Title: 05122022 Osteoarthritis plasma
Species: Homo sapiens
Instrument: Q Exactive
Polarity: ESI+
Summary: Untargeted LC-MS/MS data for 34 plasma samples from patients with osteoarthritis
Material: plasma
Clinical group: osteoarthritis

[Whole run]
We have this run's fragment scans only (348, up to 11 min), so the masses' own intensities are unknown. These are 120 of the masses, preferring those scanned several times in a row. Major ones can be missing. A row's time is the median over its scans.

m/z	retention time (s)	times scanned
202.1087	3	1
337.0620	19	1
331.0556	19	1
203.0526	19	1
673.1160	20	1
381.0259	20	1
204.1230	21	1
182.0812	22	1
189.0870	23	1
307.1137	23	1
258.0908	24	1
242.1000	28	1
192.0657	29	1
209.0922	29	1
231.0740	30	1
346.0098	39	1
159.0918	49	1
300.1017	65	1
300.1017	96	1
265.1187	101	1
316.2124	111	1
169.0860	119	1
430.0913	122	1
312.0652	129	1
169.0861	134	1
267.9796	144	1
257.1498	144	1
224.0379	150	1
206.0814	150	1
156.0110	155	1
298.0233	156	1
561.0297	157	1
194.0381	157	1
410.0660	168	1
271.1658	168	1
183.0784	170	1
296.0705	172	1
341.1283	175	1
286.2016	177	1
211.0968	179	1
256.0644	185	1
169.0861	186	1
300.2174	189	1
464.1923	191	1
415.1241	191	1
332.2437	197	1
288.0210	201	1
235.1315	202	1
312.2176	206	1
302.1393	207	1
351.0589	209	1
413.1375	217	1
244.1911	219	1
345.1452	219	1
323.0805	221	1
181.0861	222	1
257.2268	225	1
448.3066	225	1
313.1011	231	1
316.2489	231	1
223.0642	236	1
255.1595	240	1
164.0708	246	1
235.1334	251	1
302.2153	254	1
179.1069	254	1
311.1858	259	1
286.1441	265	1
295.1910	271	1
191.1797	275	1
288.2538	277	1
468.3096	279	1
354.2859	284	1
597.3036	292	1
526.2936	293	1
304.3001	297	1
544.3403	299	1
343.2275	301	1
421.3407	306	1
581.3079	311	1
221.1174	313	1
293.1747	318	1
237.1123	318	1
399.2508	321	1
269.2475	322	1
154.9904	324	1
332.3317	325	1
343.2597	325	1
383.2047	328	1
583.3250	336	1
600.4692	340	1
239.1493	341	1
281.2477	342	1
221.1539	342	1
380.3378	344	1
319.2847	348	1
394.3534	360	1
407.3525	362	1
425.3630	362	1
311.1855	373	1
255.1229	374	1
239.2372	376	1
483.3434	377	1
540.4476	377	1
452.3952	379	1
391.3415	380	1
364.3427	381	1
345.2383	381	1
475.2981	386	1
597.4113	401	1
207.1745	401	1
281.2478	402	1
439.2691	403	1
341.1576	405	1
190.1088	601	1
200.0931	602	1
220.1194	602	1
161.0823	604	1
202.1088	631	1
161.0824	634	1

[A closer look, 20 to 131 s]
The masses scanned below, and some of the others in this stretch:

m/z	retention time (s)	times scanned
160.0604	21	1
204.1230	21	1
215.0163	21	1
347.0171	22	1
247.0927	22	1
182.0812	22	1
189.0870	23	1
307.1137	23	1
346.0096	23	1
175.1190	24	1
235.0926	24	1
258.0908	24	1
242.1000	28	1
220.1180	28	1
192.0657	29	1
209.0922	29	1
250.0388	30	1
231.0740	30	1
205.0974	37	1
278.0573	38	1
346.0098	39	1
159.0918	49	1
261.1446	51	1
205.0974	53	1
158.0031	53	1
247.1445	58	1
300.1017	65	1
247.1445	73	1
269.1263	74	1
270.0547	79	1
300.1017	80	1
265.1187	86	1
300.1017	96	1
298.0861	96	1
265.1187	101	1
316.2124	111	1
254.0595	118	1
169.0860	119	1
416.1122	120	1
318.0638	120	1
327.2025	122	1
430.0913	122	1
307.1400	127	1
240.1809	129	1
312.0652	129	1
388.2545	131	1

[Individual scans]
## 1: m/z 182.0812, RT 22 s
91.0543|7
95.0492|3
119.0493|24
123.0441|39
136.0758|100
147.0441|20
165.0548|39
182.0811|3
Level 2: Tyrosine | C9H11NO3 | [M+H]+ | NC(Cc1ccc(O)cc1)C(=O)O.
Annotated peaks:
91.0543 C7H7+ (loss of C2H5NO3)
95.0492 C6H7O+ (loss of C3H5NO2)
119.0493 C8H7O+ (loss of CH5NO2)
123.0441 C7H7O2+ (loss of C2H5NO)
136.0758 C8H10NO+ (loss of CH2O2)
147.0441 C9H7O2+ (loss of H2O + NH3)
165.0548 C9H9O3+ (loss of NH3)
182.0811 precursor

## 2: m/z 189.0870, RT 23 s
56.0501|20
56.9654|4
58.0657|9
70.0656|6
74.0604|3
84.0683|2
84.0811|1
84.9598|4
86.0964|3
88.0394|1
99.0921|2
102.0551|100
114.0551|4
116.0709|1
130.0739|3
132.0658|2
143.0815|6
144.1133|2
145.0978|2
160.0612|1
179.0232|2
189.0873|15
The ion is C7H13N2O4+. May be an in-source fragment.
Annotated peaks:
56.0501 C3H6N+
58.0657 C3H8N+
70.0656 C4H8N+
102.0551 C4H8NO2+ (loss of C3H5NO2)
143.0815 C6H11N2O2+ (loss of CH2O2)
189.0873 precursor

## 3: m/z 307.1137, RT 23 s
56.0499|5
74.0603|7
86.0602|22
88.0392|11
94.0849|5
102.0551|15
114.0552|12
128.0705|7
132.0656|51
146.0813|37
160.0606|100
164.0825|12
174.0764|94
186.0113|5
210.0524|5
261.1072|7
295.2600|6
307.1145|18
Ion C11H19N2O8+, likely [M+H]+ of C11H18N2O8; structure open. Class: Carboxylic acids and derivatives.
Annotated peaks:
56.0499 C3H6N+
74.0603 C3H8NO+
86.0602 C4H8NO+
88.0392 C3H6NO2+
102.0551 C4H8NO2+
114.0552 C5H8NO2+
128.0705 C6H10NO2+
132.0656 C5H10NO3+
146.0813 C6H12NO3+
160.0606 C6H10NO4+
164.0825 C10H12O2+•
174.0764 C7H12NO4+
307.1145 precursor
Candidates for C11H18N2O8 [M+H]+, with the chance of each:
14% CC(C(=O)O)N(CCN(CC(=O)O)CC(=O)O)CC(=O)O
4% COC(=O)CN(CCN(CC(=O)O)CC(=O)O)CC(=O)O (in silico)
3% CC(CN(CC(=O)O)CC(=O)O)N(CC(=O)O)CC(=O)O
79% none of these

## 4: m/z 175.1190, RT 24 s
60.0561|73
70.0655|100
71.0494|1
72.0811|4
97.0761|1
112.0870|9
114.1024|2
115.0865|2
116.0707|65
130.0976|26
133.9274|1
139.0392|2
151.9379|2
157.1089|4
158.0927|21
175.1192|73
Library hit: Arginine; C6H14N4O2; [M+H]+; N=C(N)NCCCC(N)C(=O)O.
Annotated peaks:
70.0655 C4H8N+
72.0811 C4H10N+
112.0870 C5H10N3+ (loss of CH5NO2)
114.1024 C5H12N3+ (loss of CH3NO2)
115.0865 C5H11N2O+ (loss of CH4N2O)
116.0707 C5H10NO2+ (piece *CCCC(N)C(=O)O)
130.0976 C5H12N3O+ (loss of CH3NO)
157.1089 C6H13N4O+ (loss of H2O)
158.0927 C6H12N3O2+ (loss of NH3)
175.1192 precursor

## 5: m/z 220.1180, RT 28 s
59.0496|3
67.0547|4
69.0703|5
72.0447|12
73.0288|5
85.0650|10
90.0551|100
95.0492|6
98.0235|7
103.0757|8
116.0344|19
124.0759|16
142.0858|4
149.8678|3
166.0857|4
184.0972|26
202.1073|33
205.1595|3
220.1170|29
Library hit: pantothenic acid; C9H17NO5; [M+H]+; CC(C)(CO)C(O)C(=O)NCCC(=O)O.
Annotated peaks:
59.0496 C3H7O+
67.0547 C5H7+
69.0703 C5H9+
72.0447 C3H6NO+
73.0288 C3H5O2+
85.0650 C5H9O+
90.0551 C3H8NO2+
95.0492 C6H7O+
98.0235 C4H4NO2+
103.0757 C5H11O2+ (piece *C(O)C(C)(C)CO)
116.0344 C4H6NO3+ (piece *C(=O)NCCC(=O)O)
124.0759 C7H10NO+
142.0858 C7H12NO2+ (loss of C2H6O3)
166.0857 C9H12NO2+ (loss of 3 H2O)
184.0972 C9H14NO3+ (loss of 2 H2O)
202.1073 C9H16NO4+ (loss of H2O)
220.1170 precursor

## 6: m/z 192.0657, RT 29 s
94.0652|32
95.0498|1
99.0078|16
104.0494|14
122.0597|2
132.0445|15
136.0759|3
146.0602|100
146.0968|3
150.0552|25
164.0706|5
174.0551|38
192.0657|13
The ion is C10H10NO3+.
Annotated peaks:
94.0652 C6H8N+ (loss of C4H2O3)
99.0078 C4H3O3+ (loss of C6H7N)
104.0494 C7H6N+ (loss of C3H4O3)
132.0445 C8H6NO+ (loss of C2H4O2)
146.0602 C9H8NO+ (loss of CH2O2)
150.0552 C8H8NO2+ (loss of C2H2O)
164.0706 C9H10NO2+ (loss of CO)
174.0551 C10H8NO2+ (loss of H2O)
192.0657 precursor

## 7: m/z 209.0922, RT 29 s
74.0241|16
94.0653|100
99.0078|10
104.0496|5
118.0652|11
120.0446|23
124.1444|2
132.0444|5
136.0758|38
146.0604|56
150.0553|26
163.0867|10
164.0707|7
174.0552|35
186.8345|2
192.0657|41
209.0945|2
Putatively Kynurenine (C10H12N2O3, [M+H]+): Nc1ccccc1C(=O)CC(N)C(=O)O.
Annotated peaks:
74.0241 C2H4NO2+
94.0653 C6H8N+ (piece *c1ccccc1N)
99.0078 C4H3O3+
104.0496 C7H6N+
118.0652 C8H8N+ (loss of C2H5NO3)
120.0446 C7H6NO+ (piece *C(=O)c1ccccc1N)
132.0444 C8H6NO+ (loss of C2H7NO2)
136.0758 C8H10NO+ (piece *CC(=O)c1ccccc1N)
146.0604 C9H8NO+ (loss of CH5NO2)
150.0553 C8H8NO2+ (loss of C2H5NO)
163.0867 C9H11N2O+ (loss of CH2O2)
164.0707 C9H10NO2+ (loss of CH3NO)
174.0552 C10H8NO2+ (loss of H2O + NH3)
192.0657 C10H10NO3+ (loss of NH3)
209.0945 precursor

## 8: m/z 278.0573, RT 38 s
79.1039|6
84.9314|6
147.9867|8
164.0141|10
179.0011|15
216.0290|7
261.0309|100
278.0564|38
Losses from the precursor: NH3 to 261.0309. Ranked ion formulas (unconfirmed): C13H13NO4P+ 0.51; C5H17N3O6PS+ 0.27; C10H13N3NaO3S+ 0.14. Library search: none.

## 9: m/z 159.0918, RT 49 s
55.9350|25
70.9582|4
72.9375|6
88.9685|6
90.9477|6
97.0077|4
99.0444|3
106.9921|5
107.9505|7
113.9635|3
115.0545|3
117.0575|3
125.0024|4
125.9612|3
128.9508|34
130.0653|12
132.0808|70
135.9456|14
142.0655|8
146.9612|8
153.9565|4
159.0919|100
The ion is C10H11N2+.
Annotated peaks:
130.0653 C9H8N+ (loss of CH3N)
132.0808 C9H10N+ (loss of HCN)
142.0655 C10H8N+ (loss of NH3)
159.0919 precursor

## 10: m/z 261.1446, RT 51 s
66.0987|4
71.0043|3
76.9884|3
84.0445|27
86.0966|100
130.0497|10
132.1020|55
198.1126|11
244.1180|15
Level 2: gamma-Glutamylleucine | C11H20N2O5 | [M+H]+ | CC(C)CC(NC(=O)CCC(N)C(=O)O)C(=O)O Regioisomers cannot be ruled out by MS2. Belongs to Organic acids and derivatives > Carboxylic acids and derivatives.
Annotated peaks:
84.0445 C4H6NO+
86.0966 C5H12N+
130.0497 C5H8NO3+
132.1020 C6H14NO2+
198.1126 C10H16NO3+ (loss of CH5NO2)
244.1180 C11H18NO5+ (loss of NH3)

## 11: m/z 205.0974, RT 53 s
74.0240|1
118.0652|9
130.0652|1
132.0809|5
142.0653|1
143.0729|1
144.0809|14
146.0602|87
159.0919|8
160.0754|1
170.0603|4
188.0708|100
C11H12N2O2, seen as [M+H]+. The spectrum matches Tryptophan, NC(Cc1c[nH]c2ccccc12)C(=O)O (MSI level 2). Alternative with the same formula: O=C(O)CNCc1c[nH]c2ccccc12. (Organoheterocyclic compounds > Indoles and derivatives).
Annotated peaks:
74.0240 C2H4NO2+
118.0652 C8H8N+ (loss of C3H5NO2)
130.0652 C9H8N+ (loss of C2H5NO2)
132.0809 C9H10N+ (loss of C2H3NO2)
142.0653 C10H8N+ (loss of CH5NO2)
144.0809 C10H10N+ (loss of CH3NO2)
146.0602 C9H8NO+ (loss of C2H5NO)
159.0919 C10H11N2+ (loss of CH2O2)
160.0754 C10H10NO+ (loss of CH3NO)
170.0603 C11H8NO+ (loss of H2O + NH3)
188.0708 C11H10NO2+ (loss of NH3)

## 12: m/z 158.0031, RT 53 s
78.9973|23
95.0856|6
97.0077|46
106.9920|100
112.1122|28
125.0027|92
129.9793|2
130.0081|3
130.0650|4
Formula: undetermined. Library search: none.

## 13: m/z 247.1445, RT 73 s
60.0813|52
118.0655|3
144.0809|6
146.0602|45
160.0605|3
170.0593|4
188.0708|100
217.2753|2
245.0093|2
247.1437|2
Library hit: Hypaphorine; C14H18N2O2; [M+H]+; C[N+](C)(C)C(Cc1c[nH]c2ccccc12)C(=O)[O-]. Belongs to Carboxylic acids and derivatives.
Annotated peaks:
60.0813 C3H10N+ protonated trimethylamine
118.0655 C8H8N+ (piece *c1c[nH]c2ccccc12)
144.0809 C10H10N+
146.0602 C9H8NO+
170.0593 C11H8NO+
188.0708 C11H10NO2+ (loss of C3H9N)
247.1437 precursor

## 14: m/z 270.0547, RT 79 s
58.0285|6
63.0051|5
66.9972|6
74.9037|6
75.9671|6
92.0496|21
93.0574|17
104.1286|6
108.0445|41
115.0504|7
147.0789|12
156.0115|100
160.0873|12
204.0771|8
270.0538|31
Ion C10H12N3O4S+, likely [M+H]+ of C10H11N3O4S; structure open. Class: Benzene and substituted derivatives.
Annotated peaks:
58.0285 C2H4NO+
92.0496 C6H6N+
93.0574 C6H7N+•
108.0445 C6H6NO+
115.0504 C4H7N2O2+
147.0789 C8H9N3+•
156.0115 C6H6NO2S+
160.0873 C9H10N3+
204.0771 C10H10N3O2+ (loss of H2O2S)
270.0538 precursor
Candidates for C10H11N3O4S [M+H]+, with the chance of each:
14% 5-Hydroxysulfamethoxazole, Nc1ccc(S(=O)(=O)Nc2cc(CO)on2)cc1
86% none of these

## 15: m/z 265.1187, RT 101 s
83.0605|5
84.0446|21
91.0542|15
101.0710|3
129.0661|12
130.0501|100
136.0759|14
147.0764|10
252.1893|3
[M+H]+, C13H16N2O4, N=C(O)CCC(N=C(O)Cc1ccccc1)C(=O)O, Phenylacetylglutamine [level 2].
Annotated peaks:
83.0605 C4H7N2+
84.0446 C4H6NO+
91.0542 C7H7+ benzyl/tropylium
101.0710 C4H9N2O+
129.0661 C5H9N2O2+
130.0501 C5H8NO3+ (piece *C(CCC(=N)O)C(=O)O)
136.0759 C8H10NO+ (piece *N=C(O)Cc1ccccc1)
147.0764 C5H11N2O3+

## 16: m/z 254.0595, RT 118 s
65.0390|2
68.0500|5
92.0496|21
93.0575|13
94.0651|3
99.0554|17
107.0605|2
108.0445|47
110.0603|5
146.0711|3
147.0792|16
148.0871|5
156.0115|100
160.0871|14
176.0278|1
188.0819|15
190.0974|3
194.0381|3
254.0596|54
The ion is C10H12N3O3S+. Class: Benzene and substituted derivatives.
Annotated peaks:
68.0500 C4H6N+
92.0496 C6H6N+
93.0575 C6H7N+•
99.0554 C4H7N2O+
108.0445 C6H6NO+
110.0603 C6H8NO+
147.0792 C8H9N3+•
148.0871 C8H10N3+
156.0115 C6H6NO2S+ (loss of C4H6N2O)
160.0871 C9H10N3+ (loss of CH2O3S)
188.0819 C10H10N3O+ (loss of H2O2S)
254.0596 precursor

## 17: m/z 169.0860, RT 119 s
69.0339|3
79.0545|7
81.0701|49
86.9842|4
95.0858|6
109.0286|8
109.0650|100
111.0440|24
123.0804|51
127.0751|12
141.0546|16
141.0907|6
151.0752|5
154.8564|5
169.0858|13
Ion C9H13O3+, likely [M+H]+ of C9H12O3; structure open.
Annotated peaks:
79.0545 C6H7+ (loss of C3H6O3)
81.0701 C6H9+ (loss of C3H4O3)
95.0858 C7H11+ (loss of C2H2O3)
109.0286 C6H5O2+ (loss of C3H8O)
109.0650 C7H9O+ (loss of C2H4O2)
111.0440 C6H7O2+ (loss of C3H6O)
123.0804 C8H11O+ (loss of CH2O2)
127.0751 C7H11O2+ (loss of C2H2O)
141.0546 C7H9O3+ (loss of C2H4)
141.0907 C8H13O2+ (loss of CO)
151.0752 C9H11O2+ (loss of H2O)
169.0858 precursor
Candidates for C9H12O3 [M+H]+, with the chance of each:
24% 3-methyl-2-(3-oxobutyl)-2H-furan-5-one, CC(=O)CCC1OC(=O)C=C1C
8% CC(=O)CCC1=C(C)COC1=O (in silico)
5% 3,5-dimethyl-5-(2-oxopropyl)furan-2-one, CC(=O)CC1(C)C=C(C)C(=O)O1
3% 2-(3-oxobutyl)cyclopentane-1,3-dione, CC(=O)CCC1C(=O)CCC1=O
60% none of these

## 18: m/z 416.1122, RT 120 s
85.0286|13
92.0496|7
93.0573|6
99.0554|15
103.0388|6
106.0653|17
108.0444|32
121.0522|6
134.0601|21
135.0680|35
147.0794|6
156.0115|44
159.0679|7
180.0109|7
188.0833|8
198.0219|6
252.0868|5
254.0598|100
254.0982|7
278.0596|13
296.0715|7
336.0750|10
[M+H]+ of C16H21N3O8S; best candidate, uncertain: Cc1cc(NS(=O)(=O)c2ccc(NC3OC(CO)C(O)C(O)C3O)cc2)no1. Class: Benzene and substituted derivatives.
Annotated peaks:
85.0286 C4H5O2+
92.0496 C6H6N+
99.0554 C4H7N2O+
103.0388 C4H7O3+
106.0653 C7H8N+
108.0444 C6H6NO+
134.0601 C8H8NO+
135.0680 C8H9NO+•
156.0115 C6H6NO2S+
180.0109 C8H6NO2S+
198.0219 C8H8NO3S+
252.0868 C12H14NO5+
254.0598 C10H12N3O3S+
254.0982 C7H16N3O7+
278.0596 C12H12N3O3S+
336.0750 C12H18NO8S+ (loss of C4H4N2)
Candidates for C16H21N3O8S [M+H]+, with the chance of each:
63% Cc1cc(NS(=O)(=O)c2ccc(NC3OC(CO)C(O)C(O)C3O)cc2)no1
37% none of these

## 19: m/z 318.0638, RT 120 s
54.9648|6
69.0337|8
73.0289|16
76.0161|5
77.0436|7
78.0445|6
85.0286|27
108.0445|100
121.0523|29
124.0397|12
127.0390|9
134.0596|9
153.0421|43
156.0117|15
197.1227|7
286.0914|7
Losses from the precursor: C6H10O5 to 156.0117. Small ions: 127.0390 C6H7O3+, 124.0397 C6H6NO2+, 108.0445 C6H6NO+, 85.0286 C4H5O2+, 73.0289 C3H5O2+, 69.0337 C4H5O+. Ranked ion formulas (unconfirmed): C12H16NO7S+ 0.45. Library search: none.

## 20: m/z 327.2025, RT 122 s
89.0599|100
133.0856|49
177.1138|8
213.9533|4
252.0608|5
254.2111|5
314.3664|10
Best structure, with high confidence: heptaethylene glycol, OCCOCCOCCOCCOCCOCCOCCO (C14H30O8, [M+H]+). Class: Organooxygen compounds.
Annotated peaks:
89.0599 C4H9O2+ (piece *CCOCCO)
133.0856 C6H13O3+ (piece *CCOCCOCCO)
Candidates for C14H30O8 [M+H]+, with the chance of each:
96% heptaethylene glycol, OCCOCCOCCOCCOCCOCCOCCO
4% none of these

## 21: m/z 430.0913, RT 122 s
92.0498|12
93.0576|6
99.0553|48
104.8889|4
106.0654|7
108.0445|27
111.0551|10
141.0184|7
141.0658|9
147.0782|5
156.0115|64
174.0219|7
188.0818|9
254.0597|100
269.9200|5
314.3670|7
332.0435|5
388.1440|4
[M+H]+ of C16H19N3O9S, probably Cc1cc(N(C2OC(C(=O)O)C(O)C(O)C2O)S(=O)(=O)c2ccc(N)cc2)no1. Class: Organooxygen compounds.
Annotated peaks:
92.0498 C6H6N+ (piece *c1ccc(N)cc1)
99.0553 C4H7N2O+
106.0654 C7H8N+
108.0445 C6H6NO+
111.0551 C5H7N2O+
141.0184 C6H5O4+
141.0658 C6H9N2O2+
156.0115 C6H6NO2S+ (piece *S(=O)(=O)c1ccc(N)cc1)
174.0219 C6H8NO3S+
188.0818 C10H10N3O+
254.0597 C10H12N3O3S+ (piece *N(c1cc(C)on1)S(=O)(=O)c1ccc(N)cc1)
332.0435 C12H14NO8S+ (loss of C4H6N2O)
Candidates for C16H19N3O9S [M+H]+, with the chance of each:
72% Cc1cc(N(C2OC(C(=O)O)C(O)C(O)C2O)S(=O)(=O)c2ccc(N)cc2)no1
4% Cc1cc(N(C(=O)C2OC(O)C(O)C(O)C2O)S(=O)(=O)c2ccc(N)cc2)no1
24% none of these

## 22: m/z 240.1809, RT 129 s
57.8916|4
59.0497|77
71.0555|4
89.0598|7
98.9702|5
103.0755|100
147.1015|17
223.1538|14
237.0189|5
Best structure, with high confidence: Tetraglyme, COCCOCCOCCOCCOC (C10H22O5, [M+NH4]+). Class: Organooxygen compounds.
Annotated peaks:
59.0497 C3H7O+
89.0598 C4H9O2+ (piece *COCCOC)
103.0755 C5H11O2+ (piece *CCOCCOC)
147.1015 C7H15O3+ (piece *CCOCCOCCOC)
223.1538 C10H23O5+ (loss of NH3)
Candidates for C10H22O5 [M+NH4]+, with the chance of each:
99% Tetraglyme, COCCOCCOCCOCCOC
1% none of these

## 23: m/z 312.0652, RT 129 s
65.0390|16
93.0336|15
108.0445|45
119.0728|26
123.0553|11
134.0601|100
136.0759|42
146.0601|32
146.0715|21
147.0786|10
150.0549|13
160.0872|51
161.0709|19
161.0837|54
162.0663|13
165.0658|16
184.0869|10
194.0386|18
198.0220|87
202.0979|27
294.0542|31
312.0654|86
[M+H]+ of C12H13N3O5S; best candidate, uncertain: N4-acetyl-5-hydroxysulfamethoxazole*, CC(=O)Nc1ccc(S(=O)(=O)Nc2cc(CO)on2)cc1. Class: Benzene and substituted derivatives.
Annotated peaks:
65.0390 C5H5+
93.0336 C6H5O+
108.0445 C6H6NO+
119.0728 C8H9N+•
123.0553 C6H7N2O+
134.0601 C8H8NO+
136.0759 C8H10NO+
146.0601 C9H8NO+
146.0715 C8H8N3+
150.0549 C8H8NO2+
160.0872 C9H10N3+
161.0709 C9H9N2O+
161.0837 C10H11NO+•
162.0663 C8H8N3O+
165.0658 C8H9N2O2+
184.0869 C11H10N3+
194.0386 C8H8N3OS+
198.0220 C8H8NO3S+
202.0979 C11H12N3O+
294.0542 C12H12N3O4S+ (loss of H2O)
312.0654 precursor
Candidates for C12H13N3O5S [M+H]+, with the chance of each:
63% N4-acetyl-5-hydroxysulfamethoxazole*, CC(=O)Nc1ccc(S(=O)(=O)Nc2cc(CO)on2)cc1
37% none of these

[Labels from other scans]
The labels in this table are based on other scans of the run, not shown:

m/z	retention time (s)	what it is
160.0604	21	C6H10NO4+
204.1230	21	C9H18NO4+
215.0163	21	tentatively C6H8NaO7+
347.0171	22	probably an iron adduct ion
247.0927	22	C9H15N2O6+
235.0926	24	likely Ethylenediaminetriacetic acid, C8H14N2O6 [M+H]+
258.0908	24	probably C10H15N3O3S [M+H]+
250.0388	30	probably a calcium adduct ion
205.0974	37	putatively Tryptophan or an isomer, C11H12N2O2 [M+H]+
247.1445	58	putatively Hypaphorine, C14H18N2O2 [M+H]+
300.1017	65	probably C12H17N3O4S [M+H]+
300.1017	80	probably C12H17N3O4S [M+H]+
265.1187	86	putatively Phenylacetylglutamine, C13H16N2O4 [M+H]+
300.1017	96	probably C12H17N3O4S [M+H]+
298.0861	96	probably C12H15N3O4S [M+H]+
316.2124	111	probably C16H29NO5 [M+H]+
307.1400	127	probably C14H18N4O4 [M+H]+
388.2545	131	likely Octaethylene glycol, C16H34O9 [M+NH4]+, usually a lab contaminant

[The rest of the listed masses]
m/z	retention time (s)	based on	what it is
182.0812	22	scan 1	putatively Tyrosine, C9H11NO3 [M+H]+
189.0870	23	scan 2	C7H13N2O4+
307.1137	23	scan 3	probably C11H18N2O8 [M+H]+
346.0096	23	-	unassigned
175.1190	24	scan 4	putatively Arginine, C6H14N4O2 [M+H]+
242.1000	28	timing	probably [M+Na]+ of the molecule that gives 220.1180 (putatively pantothenic acid)
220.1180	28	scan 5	putatively pantothenic acid, C9H17NO5 [M+H]+
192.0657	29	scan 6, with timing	probably [M+H-NH3]+ of the molecule that gives 209.0922 (putatively Kynurenine)
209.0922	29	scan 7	putatively Kynurenine, C10H12N2O3 [M+H]+
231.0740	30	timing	probably [M+Na]+ of the molecule that gives 209.0922 (putatively Kynurenine)
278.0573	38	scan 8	unassigned
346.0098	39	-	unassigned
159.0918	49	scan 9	C10H11N2+
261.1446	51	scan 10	putatively gamma-Glutamylleucine or an isomer, C11H20N2O5 [M+H]+
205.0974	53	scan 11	putatively Tryptophan or an isomer, C11H12N2O2 [M+H]+
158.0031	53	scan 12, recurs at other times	unassigned (perhaps background, or a peak's tail)
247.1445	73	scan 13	putatively Hypaphorine, C14H18N2O2 [M+H]+
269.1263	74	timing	probably [M+Na]+ of the molecule that gives 247.1445 (putatively Hypaphorine)
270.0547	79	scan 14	probably C10H11N3O4S [M+H]+
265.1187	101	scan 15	putatively Phenylacetylglutamine, C13H16N2O4 [M+H]+
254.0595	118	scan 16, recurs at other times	C10H12N3O3S+ (perhaps background, or a peak's tail)
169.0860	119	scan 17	probably C9H12O3 [M+H]+
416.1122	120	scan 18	tentatively Cc1cc(NS(=O)(=O)c2ccc(NC3OC(CO)C(O)C(O)C3O)cc2)no1, C16H21N3O8S [M+H]+
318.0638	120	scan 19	unassigned
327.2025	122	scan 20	heptaethylene glycol, C14H30O8 [M+H]+, usually a lab contaminant
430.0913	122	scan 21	likely Cc1cc(N(C2OC(C(=O)O)C(O)C(O)C2O)S(=O)(=O)c2ccc(N)cc2)no1, C16H19N3O9S [M+H]+
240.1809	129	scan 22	Tetraglyme, C10H22O5 [M+NH4]+, usually a lab contaminant
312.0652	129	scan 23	probably C12H13N3O5S [M+H]+

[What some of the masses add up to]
- At 28 s, 2 masses probably come from one molecule, putatively pantothenic acid (C9H17NO5): 220.1180 [M+H]+ and 242.1000 [M+Na]+.
- At 29 s, 3 masses probably come from one molecule, putatively Kynurenine (C10H12N2O3): 209.0922 [M+H]+, 231.0740 [M+Na]+ and 192.0657 [M+H-NH3]+.
- At 73 s, 2 masses probably come from one molecule, putatively Hypaphorine (C14H18N2O2): 247.1445 [M+H]+ and 269.1263 [M+Na]+.